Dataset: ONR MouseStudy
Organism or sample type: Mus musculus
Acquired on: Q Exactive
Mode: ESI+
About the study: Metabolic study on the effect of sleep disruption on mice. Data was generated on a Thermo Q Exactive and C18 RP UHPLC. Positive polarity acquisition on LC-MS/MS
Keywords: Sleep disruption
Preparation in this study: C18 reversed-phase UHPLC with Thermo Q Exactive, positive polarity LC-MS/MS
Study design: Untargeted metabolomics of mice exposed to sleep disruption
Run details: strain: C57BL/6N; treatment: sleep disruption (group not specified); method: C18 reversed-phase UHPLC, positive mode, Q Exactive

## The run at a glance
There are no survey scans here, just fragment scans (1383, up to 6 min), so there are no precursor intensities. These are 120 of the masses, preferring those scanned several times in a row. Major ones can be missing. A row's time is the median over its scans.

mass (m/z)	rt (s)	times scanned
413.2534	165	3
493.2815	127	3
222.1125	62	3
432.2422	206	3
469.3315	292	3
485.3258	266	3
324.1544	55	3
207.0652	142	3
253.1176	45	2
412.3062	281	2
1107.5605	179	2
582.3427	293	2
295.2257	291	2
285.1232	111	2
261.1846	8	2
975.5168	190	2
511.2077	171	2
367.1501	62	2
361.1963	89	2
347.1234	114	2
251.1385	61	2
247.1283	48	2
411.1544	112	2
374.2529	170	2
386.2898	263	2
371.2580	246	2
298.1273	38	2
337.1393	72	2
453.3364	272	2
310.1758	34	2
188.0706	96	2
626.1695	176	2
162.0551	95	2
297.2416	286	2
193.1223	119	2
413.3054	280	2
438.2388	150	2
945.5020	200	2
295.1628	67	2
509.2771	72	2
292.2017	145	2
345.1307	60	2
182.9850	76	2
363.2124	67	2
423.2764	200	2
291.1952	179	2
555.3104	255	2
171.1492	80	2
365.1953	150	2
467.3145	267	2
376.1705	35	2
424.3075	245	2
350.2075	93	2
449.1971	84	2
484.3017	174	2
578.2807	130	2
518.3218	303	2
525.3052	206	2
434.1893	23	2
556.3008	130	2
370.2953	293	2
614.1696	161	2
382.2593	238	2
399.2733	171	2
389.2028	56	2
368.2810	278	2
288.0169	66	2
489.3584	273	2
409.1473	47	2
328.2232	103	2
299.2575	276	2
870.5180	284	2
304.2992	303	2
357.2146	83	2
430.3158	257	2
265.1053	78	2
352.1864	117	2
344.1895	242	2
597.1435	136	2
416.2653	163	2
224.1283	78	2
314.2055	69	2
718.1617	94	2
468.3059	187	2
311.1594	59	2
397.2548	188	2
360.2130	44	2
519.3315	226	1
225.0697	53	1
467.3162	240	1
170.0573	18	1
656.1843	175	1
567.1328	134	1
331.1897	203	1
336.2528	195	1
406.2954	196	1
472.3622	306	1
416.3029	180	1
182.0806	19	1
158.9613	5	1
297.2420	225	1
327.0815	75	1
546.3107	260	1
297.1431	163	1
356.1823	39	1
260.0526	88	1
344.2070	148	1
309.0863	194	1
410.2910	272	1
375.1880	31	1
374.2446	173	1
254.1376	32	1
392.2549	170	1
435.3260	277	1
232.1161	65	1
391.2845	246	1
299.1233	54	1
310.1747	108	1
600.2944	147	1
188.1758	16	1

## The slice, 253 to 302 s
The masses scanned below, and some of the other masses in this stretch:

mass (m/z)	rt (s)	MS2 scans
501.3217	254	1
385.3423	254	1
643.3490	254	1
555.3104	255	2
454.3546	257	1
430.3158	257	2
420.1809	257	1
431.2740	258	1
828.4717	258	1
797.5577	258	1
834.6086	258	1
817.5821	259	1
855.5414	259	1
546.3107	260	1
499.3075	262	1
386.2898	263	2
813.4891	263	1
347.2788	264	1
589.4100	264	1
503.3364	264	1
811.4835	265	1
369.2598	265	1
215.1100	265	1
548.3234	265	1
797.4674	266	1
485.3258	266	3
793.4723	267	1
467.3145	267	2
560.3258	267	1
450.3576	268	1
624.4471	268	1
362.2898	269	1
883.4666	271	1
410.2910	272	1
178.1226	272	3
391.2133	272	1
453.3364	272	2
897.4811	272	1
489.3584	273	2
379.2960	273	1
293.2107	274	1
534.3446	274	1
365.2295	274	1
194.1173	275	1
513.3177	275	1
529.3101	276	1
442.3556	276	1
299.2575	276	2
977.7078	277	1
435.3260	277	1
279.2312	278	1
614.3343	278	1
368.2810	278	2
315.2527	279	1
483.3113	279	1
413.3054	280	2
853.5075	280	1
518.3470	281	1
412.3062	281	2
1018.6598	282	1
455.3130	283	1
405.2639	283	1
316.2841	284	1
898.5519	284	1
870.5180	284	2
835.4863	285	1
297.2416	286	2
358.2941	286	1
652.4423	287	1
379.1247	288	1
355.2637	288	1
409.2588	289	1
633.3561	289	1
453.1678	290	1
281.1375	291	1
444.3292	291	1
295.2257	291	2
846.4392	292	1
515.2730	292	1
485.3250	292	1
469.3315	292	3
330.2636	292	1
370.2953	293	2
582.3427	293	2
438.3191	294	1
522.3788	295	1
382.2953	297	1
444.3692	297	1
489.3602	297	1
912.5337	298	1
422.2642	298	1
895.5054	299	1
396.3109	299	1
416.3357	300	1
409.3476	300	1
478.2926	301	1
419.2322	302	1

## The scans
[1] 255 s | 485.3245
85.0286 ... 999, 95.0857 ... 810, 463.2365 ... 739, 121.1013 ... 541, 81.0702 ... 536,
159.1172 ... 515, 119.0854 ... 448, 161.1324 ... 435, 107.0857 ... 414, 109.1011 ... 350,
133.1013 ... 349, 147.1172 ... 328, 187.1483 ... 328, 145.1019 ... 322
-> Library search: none. Formula: undetermined. Low-mass fragments fit 161.1324 C12H17+, 159.1172 C12H15+, 147.1172 C11H15+, 145.1019 C11H13+, 133.1013 C10H13+, 121.1013 C9H13+, 119.0854 C9H11+, 109.1011 C8H13+, 107.0857 C8H11+, 95.0857 C7H11+, 85.0286 C4H5O2+, 81.0702 C6H9+.

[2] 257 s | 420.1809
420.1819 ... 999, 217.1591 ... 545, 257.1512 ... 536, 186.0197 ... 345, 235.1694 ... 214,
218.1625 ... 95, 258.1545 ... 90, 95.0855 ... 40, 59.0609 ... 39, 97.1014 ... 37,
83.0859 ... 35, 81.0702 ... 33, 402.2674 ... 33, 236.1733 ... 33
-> Likely formula C20H31NO5S ([M+Na]+, ion C20H31NNaO5S+). This scan alone may not settle the call.
Assigned peaks:
81.0702 C6H9+
83.0859 C6H11+
95.0855 C7H11+
97.1014 C7H13+
217.1591 C15H21O+
235.1694 C15H23O2+ (C5H8NNaO3S lost)
257.1512 C15H22NaO2+ (C5H9NO3S lost)
420.1819 C20H31NNaO5S+ precursor

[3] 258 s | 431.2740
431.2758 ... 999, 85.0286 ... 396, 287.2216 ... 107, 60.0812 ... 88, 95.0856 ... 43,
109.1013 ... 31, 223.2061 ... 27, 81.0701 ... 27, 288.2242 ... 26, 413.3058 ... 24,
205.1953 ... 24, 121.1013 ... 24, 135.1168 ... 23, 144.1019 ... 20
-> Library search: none. Tentative formulas, best first: C21H39N2O7+ 0.14. Low-mass fragments fit 135.1168 C10H15+, 121.1013 C9H13+, 109.1013 C8H13+, 95.0856 C7H11+, 85.0286 C4H5O2+, 81.0701 C6H9+, 60.0812 C3H10N+. Commonly read as 85.0286 (the acylcarnitine marker), though other structures fit.

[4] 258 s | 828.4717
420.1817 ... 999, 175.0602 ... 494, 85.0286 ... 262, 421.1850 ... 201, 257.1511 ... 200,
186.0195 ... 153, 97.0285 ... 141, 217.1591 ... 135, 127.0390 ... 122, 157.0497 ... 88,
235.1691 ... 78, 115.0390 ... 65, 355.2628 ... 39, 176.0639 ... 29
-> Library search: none. Formula: undetermined. Low-mass fragments fit 127.0390 C6H7O3+, 115.0390 C5H7O3+, 97.0285 C5H5O2+, 85.0286 C4H5O2+.

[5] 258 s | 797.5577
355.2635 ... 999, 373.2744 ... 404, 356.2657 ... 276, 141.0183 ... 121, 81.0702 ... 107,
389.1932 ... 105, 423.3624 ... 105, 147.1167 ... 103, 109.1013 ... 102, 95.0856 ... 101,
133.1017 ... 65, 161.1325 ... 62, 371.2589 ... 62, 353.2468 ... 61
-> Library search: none. Formula: undetermined. Low-mass fragments fit 161.1325 C12H17+, 147.1167 C11H15+, 133.1017 C10H13+, 109.1013 C8H13+, 95.0856 C7H11+, 81.0702 C6H9+.

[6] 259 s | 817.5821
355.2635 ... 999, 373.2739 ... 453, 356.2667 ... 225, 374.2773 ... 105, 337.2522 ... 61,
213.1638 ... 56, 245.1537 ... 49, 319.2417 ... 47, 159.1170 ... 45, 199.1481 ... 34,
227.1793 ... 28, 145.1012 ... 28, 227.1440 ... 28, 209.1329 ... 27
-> Ion formula C48H81O10+; adduct and structure open. Class: Steroids and steroid derivatives.
Assigned peaks:
159.1170 C12H15+
213.1638 C16H21+
245.1537 C16H21O2+
319.2417 C24H31+
337.2522 C24H33O+
355.2635 C24H35O2+
373.2739 C24H37O3+

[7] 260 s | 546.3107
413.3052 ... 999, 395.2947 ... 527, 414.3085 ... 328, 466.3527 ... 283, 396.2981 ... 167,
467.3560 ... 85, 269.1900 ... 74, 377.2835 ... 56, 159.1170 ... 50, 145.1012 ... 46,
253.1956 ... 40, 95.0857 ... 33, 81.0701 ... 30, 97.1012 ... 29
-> Best ion formula, uncertain: C27H48NO8S+. This scan alone may not settle the call.

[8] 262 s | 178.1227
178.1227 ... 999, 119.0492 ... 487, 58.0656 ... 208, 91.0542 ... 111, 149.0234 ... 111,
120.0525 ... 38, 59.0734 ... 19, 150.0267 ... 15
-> Ion formula C11H16NO+; adduct and structure open. Class: Benzene and substituted derivatives.
Chance of each structure for C11H16NO [M]+:
(3-formylphenyl)methyl-trimethylazanium, C[N+](C)(C)Cc1cccc(C=O)c1 0.34
(2-formylphenyl)methyl-trimethylazanium, C[N+](C)(C)Cc1ccccc1C=O 0.27
trimethyl(phenacyl)azanium, C[N+](C)(C)CC(=O)c1ccccc1 0.16
(4-formylphenyl)methyl-trimethylazanium, C[N+](C)(C)Cc1ccc(C=O)cc1 0.04
not listed 0.19
Assigned peaks:
58.0656 C3H8N+ (C8H8O lost)
91.0542 C7H7+ (C4H9NO lost)
119.0492 C8H7O+ (C3H9N lost)
178.1227 C11H16NO+ precursor

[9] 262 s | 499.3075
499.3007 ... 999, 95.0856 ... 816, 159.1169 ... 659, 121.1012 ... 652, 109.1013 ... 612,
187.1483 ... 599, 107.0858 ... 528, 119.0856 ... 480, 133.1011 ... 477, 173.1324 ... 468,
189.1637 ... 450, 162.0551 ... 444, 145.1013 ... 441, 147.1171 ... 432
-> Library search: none. Tentative formulas, best first: C31H39N4O2+ 0.22; C30H44ClN2O2+ 0.08. Low-mass fragments fit 173.1324 C13H17+, 159.1169 C12H15+, 147.1171 C11H15+, 145.1013 C11H13+, 133.1011 C10H13+, 121.1012 C9H13+, 119.0856 C9H11+, 109.1013 C8H13+, 107.0858 C8H11+, 95.0856 C7H11+.

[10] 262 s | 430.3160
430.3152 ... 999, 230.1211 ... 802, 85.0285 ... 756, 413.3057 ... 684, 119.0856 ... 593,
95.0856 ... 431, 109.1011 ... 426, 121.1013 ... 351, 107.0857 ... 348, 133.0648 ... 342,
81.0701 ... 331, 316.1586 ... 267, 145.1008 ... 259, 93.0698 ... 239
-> [M+H]+ of CAR 16:1;O2, C23H43NO6 (rule-based lipid annotation). Only the carbons, unsaturation and extra oxygens of the chain are known.
Assigned peaks:
81.0701 C6H9+
85.0285 C4H5O2+
93.0698 C7H9+
95.0856 C7H11+
107.0857 C8H11+
109.1011 C8H13+
119.0856 C9H11+
121.1013 C9H13+
133.0648 C9H9O+
145.1008 C11H13+
430.3152 C23H44NO6+ precursor

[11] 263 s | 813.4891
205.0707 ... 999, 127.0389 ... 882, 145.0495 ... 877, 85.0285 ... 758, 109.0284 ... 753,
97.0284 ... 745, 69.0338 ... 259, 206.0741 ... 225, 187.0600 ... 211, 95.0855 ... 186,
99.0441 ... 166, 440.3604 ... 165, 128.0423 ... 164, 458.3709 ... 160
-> Likely formula C43H70O14 ([M+H]+, ion C43H71O14+). The selected precursor is its M+2 isotope peak.

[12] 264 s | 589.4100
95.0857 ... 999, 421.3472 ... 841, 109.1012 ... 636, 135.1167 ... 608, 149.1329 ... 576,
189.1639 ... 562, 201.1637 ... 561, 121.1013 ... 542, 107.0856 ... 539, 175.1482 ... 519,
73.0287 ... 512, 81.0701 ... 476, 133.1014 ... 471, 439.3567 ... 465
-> Ion formula C35H57O7+; adduct and structure open. Class: Prenol lipids.
Assigned peaks:
73.0287 C3H5O2+
81.0701 C6H9+
95.0857 C7H11+
107.0856 C8H11+
109.1012 C8H13+
121.1013 C9H13+
133.1014 C10H13+
135.1167 C10H15+
149.1329 C11H17+
175.1482 C13H19+
189.1639 C14H21+
201.1637 C15H21+
421.3472 C30H45O+ (C5H12O6 lost)
439.3567 C30H47O2+ (C5H10O5 lost)

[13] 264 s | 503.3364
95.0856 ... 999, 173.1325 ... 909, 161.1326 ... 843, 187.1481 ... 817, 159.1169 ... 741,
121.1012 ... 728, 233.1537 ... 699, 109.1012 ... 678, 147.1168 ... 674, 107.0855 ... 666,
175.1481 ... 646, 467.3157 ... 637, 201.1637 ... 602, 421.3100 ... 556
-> Tentative: ilexgeninA (C30H46O6, [M+H]+), CC1CCC2(C(=O)O)CCC3(C)C(=CCC4C5(C)CCC(O)C(C)(C(=O)O)C5CCC43C)C2C1(C)O, or a close isomer. Compound class: Lipids and lipid-like molecules > Prenol lipids.
Assigned peaks:
95.0856 C7H11+
107.0855 C8H11+
109.1012 C8H13+
121.1012 C9H13+
147.1168 C11H15+
159.1169 C12H15+
161.1326 C12H17+
173.1325 C13H17+
175.1481 C13H19+
187.1481 C14H19+
201.1637 C15H21+
421.3100 C29H41O2+
467.3157 C30H43O4+ (2 H2O lost)

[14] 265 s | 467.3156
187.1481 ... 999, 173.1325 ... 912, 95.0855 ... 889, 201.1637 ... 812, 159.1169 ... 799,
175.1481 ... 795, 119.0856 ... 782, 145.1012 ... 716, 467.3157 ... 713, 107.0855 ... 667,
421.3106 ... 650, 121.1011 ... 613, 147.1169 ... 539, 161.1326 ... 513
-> Comes out with scan 13, and the two masses fit one molecule, C30H46O6, as [M+H]+ there and [M+H-2H2O]+ here. That would make the ion C30H43O4+.
Assigned peaks:
95.0855 C7H11+
107.0855 C8H11+
119.0856 C9H11+
121.1011 C9H13+
145.1012 C11H13+
147.1169 C11H15+
159.1169 C12H15+
161.1326 C12H17+
173.1325 C13H17+
175.1481 C13H19+
187.1481 C14H19+
201.1637 C15H21+
421.3106 C29H41O2+ (CH2O2 lost)
467.3157 C30H43O4+ precursor

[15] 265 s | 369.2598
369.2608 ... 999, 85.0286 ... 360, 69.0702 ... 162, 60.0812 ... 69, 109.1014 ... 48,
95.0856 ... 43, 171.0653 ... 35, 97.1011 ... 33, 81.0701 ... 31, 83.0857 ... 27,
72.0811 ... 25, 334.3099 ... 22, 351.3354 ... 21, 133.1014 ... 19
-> Best ion formula, uncertain: C19H38NaO5+.
Assigned peaks:
69.0702 C5H9+
81.0701 C6H9+
83.0857 C6H11+
85.0286 C4H5O2+
95.0856 C7H11+
97.1011 C7H13+
109.1014 C8H13+
133.1014 C10H13+
369.2608 C19H38NaO5+ precursor

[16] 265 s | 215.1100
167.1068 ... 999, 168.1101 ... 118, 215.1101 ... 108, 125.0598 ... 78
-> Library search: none. Tentative formulas, best first: C11H19O2S+ 0.61. Assuming C11H19O2S+: assigned product ions: 167.1068 C10H15O2+, 125.0598 C7H9O2+. Neutral losses: CH4S to 167.1068.

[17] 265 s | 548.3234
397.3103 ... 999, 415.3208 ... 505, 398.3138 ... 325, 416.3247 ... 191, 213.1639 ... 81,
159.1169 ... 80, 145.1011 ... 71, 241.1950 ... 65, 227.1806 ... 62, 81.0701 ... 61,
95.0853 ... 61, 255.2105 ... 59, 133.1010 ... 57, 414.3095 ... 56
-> Likely formula C27H46O8S ([M+NH4]+, ion C27H50NO8S+).

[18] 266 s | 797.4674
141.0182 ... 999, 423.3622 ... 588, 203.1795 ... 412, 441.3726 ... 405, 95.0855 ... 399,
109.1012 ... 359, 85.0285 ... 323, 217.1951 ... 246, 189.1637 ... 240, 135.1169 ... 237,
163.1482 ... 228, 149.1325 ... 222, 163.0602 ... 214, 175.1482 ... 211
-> [M+H]+ of C42H68O14; a weak lead is Soyasaponin III, CC1(C)CC(O)C2(C)CCC3(C)C(=CCC4C5(C)CCC(OC6OC(C(=O)O)C(O)C(O)C6OC6OC(CO)C(O)C(O)C6O)C(C)(CO)C5CCC43C)C2C1 or something close to it.
Chance of each structure for C42H68O14 [M+H]+:
Soyasaponin III, CC1(C)CC(O)C2(C)CCC3(C)C(=CCC4C5(C)CCC(OC6OC(C(=O)O)C(O)C(O)C6OC6OC(CO)C(O)C(O)C6O)C(C)(CO)C5CCC43C)C2C1 0.29
not listed 0.71
Assigned peaks:
85.0285 C4H5O2+
95.0855 C7H11+
109.1012 C8H13+
135.1169 C10H15+
141.0182 C6H5O4+
149.1325 C11H17+
163.0602 C6H11O5+
163.1482 C12H19+
175.1482 C13H19+
189.1637 C14H21+
203.1795 C15H23+
217.1951 C16H25+
423.3622 C30H47O+
441.3726 C30H49O2+

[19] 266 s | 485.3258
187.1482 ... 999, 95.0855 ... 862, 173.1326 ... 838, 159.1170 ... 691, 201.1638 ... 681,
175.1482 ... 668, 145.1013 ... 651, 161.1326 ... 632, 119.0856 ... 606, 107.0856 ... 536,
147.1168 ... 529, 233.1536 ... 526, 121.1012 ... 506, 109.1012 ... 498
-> Elutes with scan 13, and the two masses fit one molecule, C30H46O6, as [M+H]+ there and [M+H-H2O]+ here. That would make the ion C30H45O5+.
Assigned peaks:
95.0855 C7H11+
107.0856 C8H11+
109.1012 C8H13+
119.0856 C9H11+
121.1012 C9H13+
145.1013 C11H13+
147.1168 C11H15+
159.1170 C12H15+
161.1326 C12H17+
173.1326 C13H17+
175.1482 C13H19+
187.1482 C14H19+
201.1638 C15H21+
233.1536 C15H21O2+

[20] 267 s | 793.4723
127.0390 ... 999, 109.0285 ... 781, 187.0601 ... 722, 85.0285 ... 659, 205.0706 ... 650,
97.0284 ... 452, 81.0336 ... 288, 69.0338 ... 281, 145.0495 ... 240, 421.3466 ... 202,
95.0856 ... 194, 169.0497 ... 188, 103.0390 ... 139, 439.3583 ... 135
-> Likely formula C43H68O13 ([M+H]+, ion C43H69O13+). Class: Prenol lipids.
Assigned peaks:
69.0338 C4H5O+
81.0336 C5H5O+
85.0285 C4H5O2+
95.0856 C7H11+
97.0284 C5H5O2+
103.0390 C4H7O3+
109.0285 C6H5O2+
127.0390 C6H7O3+
145.0495 C6H9O4+
169.0497 C8H9O4+
187.0601 C8H11O5+
205.0706 C8H13O6+
421.3466 C30H45O+
439.3583 C30H47O2+

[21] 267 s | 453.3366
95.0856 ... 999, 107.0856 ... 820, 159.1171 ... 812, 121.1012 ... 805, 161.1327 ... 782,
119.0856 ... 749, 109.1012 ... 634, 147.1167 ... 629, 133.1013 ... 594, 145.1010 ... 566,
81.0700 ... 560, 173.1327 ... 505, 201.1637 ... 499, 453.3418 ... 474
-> Ion formula C30H45O3+; adduct and structure open. Class: Prenol lipids.
Assigned peaks:
81.0700 C6H9+
95.0856 C7H11+
107.0856 C8H11+
109.1012 C8H13+
119.0856 C9H11+
121.1012 C9H13+
133.1013 C10H13+
145.1010 C11H13+
147.1167 C11H15+
159.1171 C12H15+
161.1327 C12H17+
173.1327 C13H17+
201.1637 C15H21+
453.3418 C30H45O3+ precursor

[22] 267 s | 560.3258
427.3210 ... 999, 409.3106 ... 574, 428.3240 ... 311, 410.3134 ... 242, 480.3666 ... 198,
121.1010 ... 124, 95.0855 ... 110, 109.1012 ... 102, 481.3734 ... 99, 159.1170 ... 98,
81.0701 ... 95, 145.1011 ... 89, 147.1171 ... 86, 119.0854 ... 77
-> Best ion formula, uncertain: C28H50NO8S+.

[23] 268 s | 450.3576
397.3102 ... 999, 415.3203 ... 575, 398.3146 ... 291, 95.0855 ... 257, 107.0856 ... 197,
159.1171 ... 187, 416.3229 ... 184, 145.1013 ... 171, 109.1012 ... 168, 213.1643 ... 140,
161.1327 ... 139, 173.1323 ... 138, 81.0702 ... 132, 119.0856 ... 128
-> Likely formula C27H44O4 ([M+NH4]+, ion C27H48NO4+). Class: Steroids and steroid derivatives.
Chance of each structure for C27H44O4 [M+NH4]+:
3beta,7alpha-Dihydroxy-5-cholestenoate, CC(CCCC(C)C1CCC2C3C(O)C=C4CC(O)CCC4(C)C3CCC12C)C(=O)O 0.17
CC(CCCC(C)C1CCC2C3=CCC4CC(O)CCC4(C)C3CC(O)C21C)C(=O)O (in silico) 0.03
not listed 0.80
Assigned peaks:
81.0702 C6H9+
95.0855 C7H11+
107.0856 C8H11+
109.1012 C8H13+
119.0856 C9H11+
145.1013 C11H13+
159.1171 C12H15+
161.1327 C12H17+
173.1323 C13H17+
213.1643 C16H21+
397.3102 C27H41O2+ (2 H2O + NH3 lost)
415.3203 C27H43O3+ (H2O + NH3 lost)

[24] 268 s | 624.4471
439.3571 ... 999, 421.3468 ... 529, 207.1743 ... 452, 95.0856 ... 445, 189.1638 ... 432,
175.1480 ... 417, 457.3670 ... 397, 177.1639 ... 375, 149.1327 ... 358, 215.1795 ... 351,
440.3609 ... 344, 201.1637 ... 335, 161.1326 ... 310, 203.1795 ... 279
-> Likely formula C35H58O8 ([M+NH4]+, ion C35H62NO8+). Class: Prenol lipids.
Chance of each structure for C35H58O8 [M+NH4]+:
CC1(C)CC2C3=CCC4C5(C)CCC(O)C(C)(CO)C5CCC4(C)C3(C)CCC2(C)C(OC2OCC(O)C(O)C2O)C1O 0.13
CC1(C)CC2C3=CCC4C5(C)CCC(O)C(C)(CO)C5CCC4(C)C3(C)CCC2(C)C(O)C1OC1OCC(O)C(O)C1O 0.05
not listed 0.82
Assigned peaks:
95.0856 C7H11+
149.1327 C11H17+
161.1326 C12H17+
175.1480 C13H19+
177.1639 C13H21+
189.1638 C14H21+
201.1637 C15H21+
203.1795 C15H23+
207.1743 C14H23O+
215.1795 C16H23+
457.3670 C30H49O3+ (C5H13NO5 lost)

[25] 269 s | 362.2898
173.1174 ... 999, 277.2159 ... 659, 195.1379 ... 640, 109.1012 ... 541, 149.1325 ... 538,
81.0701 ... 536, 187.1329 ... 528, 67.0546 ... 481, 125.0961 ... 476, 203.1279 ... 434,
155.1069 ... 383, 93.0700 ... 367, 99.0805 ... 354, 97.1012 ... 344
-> Likely formula C19H36O5 ([M+NH4]+, ion C19H40NO5+). Class: Fatty Acyls.
Assigned peaks:
67.0546 C5H7+
81.0701 C6H9+
93.0700 C7H9+
97.1012 C7H13+
99.0805 C6H11O+
109.1012 C8H13+
125.0961 C8H13O+
149.1325 C11H17+
155.1069 C9H15O2+
173.1174 C9H17O3+ (C10H23NO2 lost)
187.1329 C10H19O3+ (C9H21NO2 lost)
195.1379 C12H19O2+
203.1279 C10H19O4+ (C9H21NO lost)
277.2159 C18H29O2+

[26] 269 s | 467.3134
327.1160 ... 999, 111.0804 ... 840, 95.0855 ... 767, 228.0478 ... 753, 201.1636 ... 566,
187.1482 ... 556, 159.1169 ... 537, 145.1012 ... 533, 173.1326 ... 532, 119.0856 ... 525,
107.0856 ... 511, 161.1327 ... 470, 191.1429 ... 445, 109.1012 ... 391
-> Comes out with scan 13, and the two masses fit one molecule, C30H46O6, as [M+H]+ there and [M+H-2H2O]+ here. That would make the ion C30H43O4+.
Assigned peaks:
95.0855 C7H11+
107.0856 C8H11+
109.1012 C8H13+
111.0804 C7H11O+
119.0856 C9H11+
145.1012 C11H13+
159.1169 C12H15+
161.1327 C12H17+
173.1326 C13H17+
187.1482 C14H19+
191.1429 C13H19O+
201.1636 C15H21+

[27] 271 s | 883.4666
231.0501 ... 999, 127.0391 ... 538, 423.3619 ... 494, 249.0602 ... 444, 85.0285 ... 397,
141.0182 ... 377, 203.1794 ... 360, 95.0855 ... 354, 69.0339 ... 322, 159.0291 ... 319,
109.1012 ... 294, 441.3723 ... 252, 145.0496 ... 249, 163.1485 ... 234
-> Ion formula C45H71O17+; adduct and structure open.
Assigned peaks:
69.0339 C4H5O+
85.0285 C4H5O2+
95.0855 C7H11+
109.1012 C8H13+
127.0391 C6H7O3+
141.0182 C6H5O4+
145.0496 C6H9O4+
159.0291 C6H7O5+
163.1485 C12H19+
203.1794 C15H23+
231.0501 C9H11O7+
249.0602 C9H13O8+
423.3619 C30H47O+
441.3723 C30H49O2+

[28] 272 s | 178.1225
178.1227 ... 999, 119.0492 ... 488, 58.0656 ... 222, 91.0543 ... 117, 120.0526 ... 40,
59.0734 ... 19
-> Ion formula C11H16NO+; adduct and structure open. Class: Benzene and substituted derivatives.
Chance of each structure for C11H16NO [M]+:
(3-formylphenyl)methyl-trimethylazanium, C[N+](C)(C)Cc1cccc(C=O)c1 0.34
(2-formylphenyl)methyl-trimethylazanium, C[N+](C)(C)Cc1ccccc1C=O 0.27
trimethyl(phenacyl)azanium, C[N+](C)(C)CC(=O)c1ccccc1 0.16
(4-formylphenyl)methyl-trimethylazanium, C[N+](C)(C)Cc1ccc(C=O)cc1 0.04
not listed 0.19
Assigned peaks:
58.0656 C3H8N+ (C8H8O lost)
91.0543 C7H7+ (C4H9NO lost)
119.0492 C8H7O+ (C3H9N lost)
178.1227 C11H16NO+ precursor

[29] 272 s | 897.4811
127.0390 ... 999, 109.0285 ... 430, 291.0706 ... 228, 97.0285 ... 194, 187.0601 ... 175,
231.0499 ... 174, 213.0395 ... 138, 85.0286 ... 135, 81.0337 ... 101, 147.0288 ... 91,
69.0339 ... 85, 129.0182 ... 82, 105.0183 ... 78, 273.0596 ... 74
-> Ion formula C46H73O17+; adduct and structure open.
Assigned peaks:
69.0339 C4H5O+
81.0337 C5H5O+
85.0286 C4H5O2+
97.0285 C5H5O2+
105.0183 C3H5O4+
109.0285 C6H5O2+
127.0390 C6H7O3+
129.0182 C5H5O4+
147.0288 C5H7O5+
187.0601 C8H11O5+
213.0395 C9H9O6+
231.0499 C9H11O7+
273.0596 C11H13O8+
291.0706 C11H15O9+

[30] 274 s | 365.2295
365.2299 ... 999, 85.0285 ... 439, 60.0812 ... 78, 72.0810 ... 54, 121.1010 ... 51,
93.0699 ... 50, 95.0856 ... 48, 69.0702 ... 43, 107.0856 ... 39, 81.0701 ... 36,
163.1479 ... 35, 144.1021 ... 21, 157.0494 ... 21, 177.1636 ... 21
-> Ion formula C19H34NaO5+; adduct and structure open. This ion alone may not settle the call.
Assigned peaks:
69.0702 C5H9+
81.0701 C6H9+
85.0285 C4H5O2+
93.0699 C7H9+
95.0856 C7H11+
107.0856 C8H11+
121.1010 C9H13+
157.0494 C7H9O4+
163.1479 C12H19+
177.1636 C13H21+ (C6H13NaO5 lost)
365.2299 C19H34NaO5+ precursor

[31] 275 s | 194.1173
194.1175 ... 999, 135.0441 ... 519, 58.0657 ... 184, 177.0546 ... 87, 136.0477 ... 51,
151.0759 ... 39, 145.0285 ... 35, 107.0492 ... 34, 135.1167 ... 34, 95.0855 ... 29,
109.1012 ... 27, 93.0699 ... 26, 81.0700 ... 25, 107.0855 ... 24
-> Ion formula C11H16NO2+; adduct and structure open.
Chance of each structure for C11H16NO2 [M]+:
(4-carboxyphenyl)methyl-trimethylazanium, C[N+](C)(C)Cc1ccc(C(=O)O)cc1 0.15
not listed 0.85
Assigned peaks:
58.0657 C3H8N+ (C8H8O2 lost)
81.0700 C6H9+ (C5H7NO2 lost)
93.0699 C7H9+ (C4H7NO2 lost)
95.0855 C7H11+ (C4H5NO2 lost)
107.0492 C7H7O+ (C4H9NO lost)
107.0855 C8H11+ (C3H5NO2 lost)
109.1012 C8H13+ (C3H3NO2 lost)
135.0441 C8H7O2+ (C3H9N lost)
135.1167 C10H15+ (CHNO2 lost)
151.0759 C9H11O2+ (C2H5N lost)
194.1175 C11H16NO2+ precursor

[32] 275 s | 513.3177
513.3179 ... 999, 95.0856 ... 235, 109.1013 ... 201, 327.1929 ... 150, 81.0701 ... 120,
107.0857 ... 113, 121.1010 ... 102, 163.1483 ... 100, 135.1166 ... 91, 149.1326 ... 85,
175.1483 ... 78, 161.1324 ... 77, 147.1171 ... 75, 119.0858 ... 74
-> Likely formula C29H46O6 ([M+Na]+, ion C29H46NaO6+).
Chance of each structure for C29H46O6 [M+Na]+:
C=C(C)C(CC(O)C(C)(O)C1CCC2C3=CC(=O)C4CC(O)C(O)CC4(C)C3CCC21C)C(C)O 0.11
not listed 0.89
Assigned peaks:
81.0701 C6H9+
95.0856 C7H11+
107.0857 C8H11+
109.1013 C8H13+
119.0858 C9H11+
121.1010 C9H13+
135.1166 C10H15+
147.1171 C11H15+
149.1326 C11H17+
161.1324 C12H17+
163.1483 C12H19+
175.1483 C13H19+
327.1929 C19H28NaO3+ (C10H18O3 lost)
513.3179 C29H46NaO6+ precursor

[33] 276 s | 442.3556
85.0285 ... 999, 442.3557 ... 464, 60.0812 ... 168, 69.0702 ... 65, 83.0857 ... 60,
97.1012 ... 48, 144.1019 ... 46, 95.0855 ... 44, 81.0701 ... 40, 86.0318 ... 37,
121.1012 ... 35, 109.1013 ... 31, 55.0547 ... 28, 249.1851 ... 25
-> Lipid CAR 18:1;O (C25H47NO5, [M+H]+); chains and positions are not fixed.
Assigned peaks:
60.0812 C3H10N+
69.0702 C5H9+
81.0701 C6H9+
83.0857 C6H11+
85.0285 C4H5O2+
95.0855 C7H11+
97.1012 C7H13+
144.1019 C7H14NO2+
442.3557 C25H48NO5+ precursor

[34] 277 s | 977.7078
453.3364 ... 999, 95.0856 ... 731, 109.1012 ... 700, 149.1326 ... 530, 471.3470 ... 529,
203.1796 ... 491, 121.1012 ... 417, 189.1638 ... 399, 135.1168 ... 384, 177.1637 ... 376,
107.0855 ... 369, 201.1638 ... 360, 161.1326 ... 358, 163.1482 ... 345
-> Ion formula C60H97O10+; adduct and structure open.
Assigned peaks:
95.0856 C7H11+
107.0855 C8H11+
109.1012 C8H13+
121.1012 C9H13+
135.1168 C10H15+
149.1326 C11H17+
161.1326 C12H17+
163.1482 C12H19+
177.1637 C13H21+
189.1638 C14H21+
201.1638 C15H21+
203.1796 C15H23+
453.3364 C30H45O3+
471.3470 C30H47O4+

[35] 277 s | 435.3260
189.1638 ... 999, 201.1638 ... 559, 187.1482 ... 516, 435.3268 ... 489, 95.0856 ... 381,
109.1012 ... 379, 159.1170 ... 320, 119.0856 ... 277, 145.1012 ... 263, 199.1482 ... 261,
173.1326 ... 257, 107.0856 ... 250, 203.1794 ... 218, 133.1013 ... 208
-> Ion formula C30H43O2+; adduct and structure open.
Assigned peaks:
95.0856 C7H11+
107.0856 C8H11+
109.1012 C8H13+
119.0856 C9H11+
133.1013 C10H13+
145.1012 C11H13+
159.1170 C12H15+
173.1326 C13H17+
187.1482 C14H19+
189.1638 C14H21+
199.1482 C15H19+
201.1638 C15H21+
203.1794 C15H23+
435.3268 C30H43O2+ precursor

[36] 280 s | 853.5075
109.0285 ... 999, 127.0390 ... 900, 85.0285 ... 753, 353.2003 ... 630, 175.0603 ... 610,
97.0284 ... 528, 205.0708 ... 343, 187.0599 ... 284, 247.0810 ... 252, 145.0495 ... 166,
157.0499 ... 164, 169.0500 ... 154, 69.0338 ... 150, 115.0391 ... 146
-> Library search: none. Formula: undetermined. Low-mass fragments fit 127.0390 C6H7O3+, 115.0391 C5H7O3+, 109.0285 C6H5O2+, 97.0284 C5H5O2+, 85.0285 C4H5O2+, 69.0338 C4H5O+.

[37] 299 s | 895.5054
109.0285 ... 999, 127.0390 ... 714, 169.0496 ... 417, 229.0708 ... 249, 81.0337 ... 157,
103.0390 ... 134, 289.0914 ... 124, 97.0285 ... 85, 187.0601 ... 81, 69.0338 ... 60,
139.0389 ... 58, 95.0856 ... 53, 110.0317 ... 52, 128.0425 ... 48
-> Ion formula C47H75O16+; adduct and structure open.
Assigned peaks:
69.0338 C4H5O+
81.0337 C5H5O+
95.0856 C7H11+
97.0285 C5H5O2+
103.0390 C4H7O3+
109.0285 C6H5O2+
127.0390 C6H7O3+
139.0389 C7H7O3+
169.0496 C8H9O4+
187.0601 C8H11O5+
229.0708 C10H13O6+
289.0914 C12H17O8+

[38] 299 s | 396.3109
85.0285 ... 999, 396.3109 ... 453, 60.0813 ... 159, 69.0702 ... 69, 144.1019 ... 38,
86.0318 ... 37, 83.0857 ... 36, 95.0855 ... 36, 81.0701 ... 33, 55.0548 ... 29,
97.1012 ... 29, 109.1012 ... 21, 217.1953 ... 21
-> Ion formula C23H42NO4+; adduct and structure open. Class: Fatty Acyls.
Assigned peaks:
60.0813 C3H10N+
69.0702 C5H9+
85.0285 C4H5O2+
396.3109 C23H42NO4+ precursor

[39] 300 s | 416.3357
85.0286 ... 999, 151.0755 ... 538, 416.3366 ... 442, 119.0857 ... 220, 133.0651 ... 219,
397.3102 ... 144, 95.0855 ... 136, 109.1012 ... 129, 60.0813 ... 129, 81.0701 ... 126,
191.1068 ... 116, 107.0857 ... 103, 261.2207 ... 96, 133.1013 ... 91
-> CAR 16:0;O, C23H45NO5, [M+H]+; acylcarnitine by its class-specific fragments. The places of the oxygens and of any double bond are not determined.
Assigned peaks:
60.0813 C3H10N+
81.0701 C6H9+
85.0286 C4H5O2+
95.0855 C7H11+
107.0857 C8H11+
109.1012 C8H13+
119.0857 C9H11+
133.0651 C9H9O+
133.1013 C10H13+
151.0755 C9H11O2+
191.1068 C12H15O2+
416.3366 C23H46NO5+ precursor

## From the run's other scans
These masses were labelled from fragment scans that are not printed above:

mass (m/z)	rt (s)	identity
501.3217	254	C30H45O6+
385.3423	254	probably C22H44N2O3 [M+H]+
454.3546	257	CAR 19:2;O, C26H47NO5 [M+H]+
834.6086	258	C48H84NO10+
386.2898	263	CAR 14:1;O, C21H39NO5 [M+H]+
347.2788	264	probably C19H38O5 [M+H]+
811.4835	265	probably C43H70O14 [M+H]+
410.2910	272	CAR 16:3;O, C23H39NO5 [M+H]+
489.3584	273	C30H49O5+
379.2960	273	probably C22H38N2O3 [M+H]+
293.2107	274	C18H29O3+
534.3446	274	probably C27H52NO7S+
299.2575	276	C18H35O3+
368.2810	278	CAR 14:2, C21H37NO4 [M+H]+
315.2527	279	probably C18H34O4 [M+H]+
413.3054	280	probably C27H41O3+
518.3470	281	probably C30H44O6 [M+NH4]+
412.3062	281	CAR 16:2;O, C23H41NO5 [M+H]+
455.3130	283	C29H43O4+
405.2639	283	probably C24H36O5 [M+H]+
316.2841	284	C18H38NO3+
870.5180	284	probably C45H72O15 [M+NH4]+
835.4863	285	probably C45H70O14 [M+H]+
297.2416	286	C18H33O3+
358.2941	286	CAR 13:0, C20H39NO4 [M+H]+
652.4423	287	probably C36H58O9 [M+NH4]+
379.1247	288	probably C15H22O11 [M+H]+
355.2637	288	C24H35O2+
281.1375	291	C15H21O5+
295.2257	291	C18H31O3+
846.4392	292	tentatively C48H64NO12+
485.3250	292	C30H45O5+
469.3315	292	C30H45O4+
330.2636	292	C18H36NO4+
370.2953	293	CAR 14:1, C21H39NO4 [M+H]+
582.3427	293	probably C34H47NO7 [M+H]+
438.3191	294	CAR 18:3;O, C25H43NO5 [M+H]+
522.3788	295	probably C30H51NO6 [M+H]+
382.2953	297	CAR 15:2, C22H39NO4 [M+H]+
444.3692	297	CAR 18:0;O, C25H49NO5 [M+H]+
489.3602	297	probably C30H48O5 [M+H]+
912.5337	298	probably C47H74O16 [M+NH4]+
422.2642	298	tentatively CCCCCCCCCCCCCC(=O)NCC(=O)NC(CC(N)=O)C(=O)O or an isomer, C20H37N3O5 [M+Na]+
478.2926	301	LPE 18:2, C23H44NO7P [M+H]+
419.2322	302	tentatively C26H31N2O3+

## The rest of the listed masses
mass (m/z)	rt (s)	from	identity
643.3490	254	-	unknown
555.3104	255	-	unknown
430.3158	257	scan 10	CAR 16:1;O2, C23H43NO6 [M+H]+
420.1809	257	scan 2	probably C20H31NO5S [M+Na]+
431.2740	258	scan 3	unknown
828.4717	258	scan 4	unknown
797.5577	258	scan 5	unknown
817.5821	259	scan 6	C48H81O10+
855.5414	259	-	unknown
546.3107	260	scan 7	tentatively C27H48NO8S+
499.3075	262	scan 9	unknown
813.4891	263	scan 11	perhaps an isotope peak of C43H71O14+
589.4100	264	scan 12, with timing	probably [M+H-H2O]+ of the molecule that gives 624.4471 (C35H58O8)
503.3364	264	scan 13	tentatively ilexgeninA or an isomer, C30H46O6 [M+H]+
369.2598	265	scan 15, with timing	probably [M+Na]+ of the molecule that gives 347.2788 (C19H38O5)
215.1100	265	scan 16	unknown
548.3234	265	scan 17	probably C27H46O8S [M+NH4]+
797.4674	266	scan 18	tentatively Soyasaponin III or an isomer, C42H68O14 [M+H]+
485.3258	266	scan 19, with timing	probably [M+H-H2O]+ of the molecule that gives 503.3364 (tentatively ilexgeninA or an isomer)
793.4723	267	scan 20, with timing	probably [M+H-H2O]+ of the molecule that gives 811.4835 (C43H70O14)
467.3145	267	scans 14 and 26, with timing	probably [M+H-2H2O]+ of the molecule that gives 503.3364 (tentatively ilexgeninA or an isomer)
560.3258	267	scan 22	tentatively C28H50NO8S+
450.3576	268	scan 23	probably C27H44O4 [M+NH4]+
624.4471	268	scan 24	probably C35H58O8 [M+NH4]+
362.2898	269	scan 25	probably C19H36O5 [M+NH4]+
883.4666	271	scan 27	C45H71O17+
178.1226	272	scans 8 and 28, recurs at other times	C11H16NO+ (perhaps background, or a peak's tail)
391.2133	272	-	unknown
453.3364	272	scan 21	C30H45O3+
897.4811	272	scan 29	C46H73O17+
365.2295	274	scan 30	probably C19H34NaO5+
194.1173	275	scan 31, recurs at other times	C11H16NO2+ (perhaps background, or a peak's tail)
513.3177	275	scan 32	probably C29H46O6 [M+Na]+
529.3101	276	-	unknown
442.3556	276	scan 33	CAR 18:1;O, C25H47NO5 [M+H]+
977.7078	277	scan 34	C60H97O10+
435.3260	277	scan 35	C30H43O2+
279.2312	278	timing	probably [M+H-2H2O]+ of the molecule that gives 315.2527 (C18H34O4)
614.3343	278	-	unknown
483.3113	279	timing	probably [M+H-H2O]+ of the molecule that gives 518.3470 (C30H44O6)
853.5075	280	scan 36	unknown
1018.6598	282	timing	probably [2M+NH4]+ of the molecule that gives 518.3470 (C30H44O6)
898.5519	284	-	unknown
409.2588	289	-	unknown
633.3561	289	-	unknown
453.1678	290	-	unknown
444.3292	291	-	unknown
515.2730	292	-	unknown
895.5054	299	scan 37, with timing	probably [M+H]+ of the molecule that gives 912.5337 (C47H74O16)
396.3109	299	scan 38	C23H42NO4+
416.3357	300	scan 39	CAR 16:0;O, C23H45NO5 [M+H]+
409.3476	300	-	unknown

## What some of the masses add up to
- At 264 s, 2 masses probably come from one molecule, C19H38O5: 347.2788 [M+H]+ and 369.2598 [M+Na]+.
- At 264 s, 3 masses probably come from one molecule, tentatively ilexgeninA or an isomer (C30H46O6): 503.3364 [M+H]+, 485.3258 [M+H-H2O]+ and 467.3145 [M+H-2H2O]+.
- At 265 s, 2 masses probably come from one molecule, C43H70O14: 811.4835 [M+H]+ and 793.4723 [M+H-H2O]+.
- At 268 s, 2 masses probably come from one molecule, C35H58O8: 624.4471 [M+NH4]+ and 589.4100 [M+H-H2O]+.
- At 279 s, 2 masses probably come from one molecule, C18H34O4: 315.2527 [M+H]+ and 279.2312 [M+H-2H2O]+.
- At 281 s, 3 masses probably come from one molecule, C30H44O6: 518.3470 [M+NH4]+, 483.3113 [M+H-H2O]+ and 1018.6598 [2M+NH4]+.
- At 298 s, 2 masses probably come from one molecule, C47H74O16: 912.5337 [M+NH4]+ and 895.5054 [M+H]+.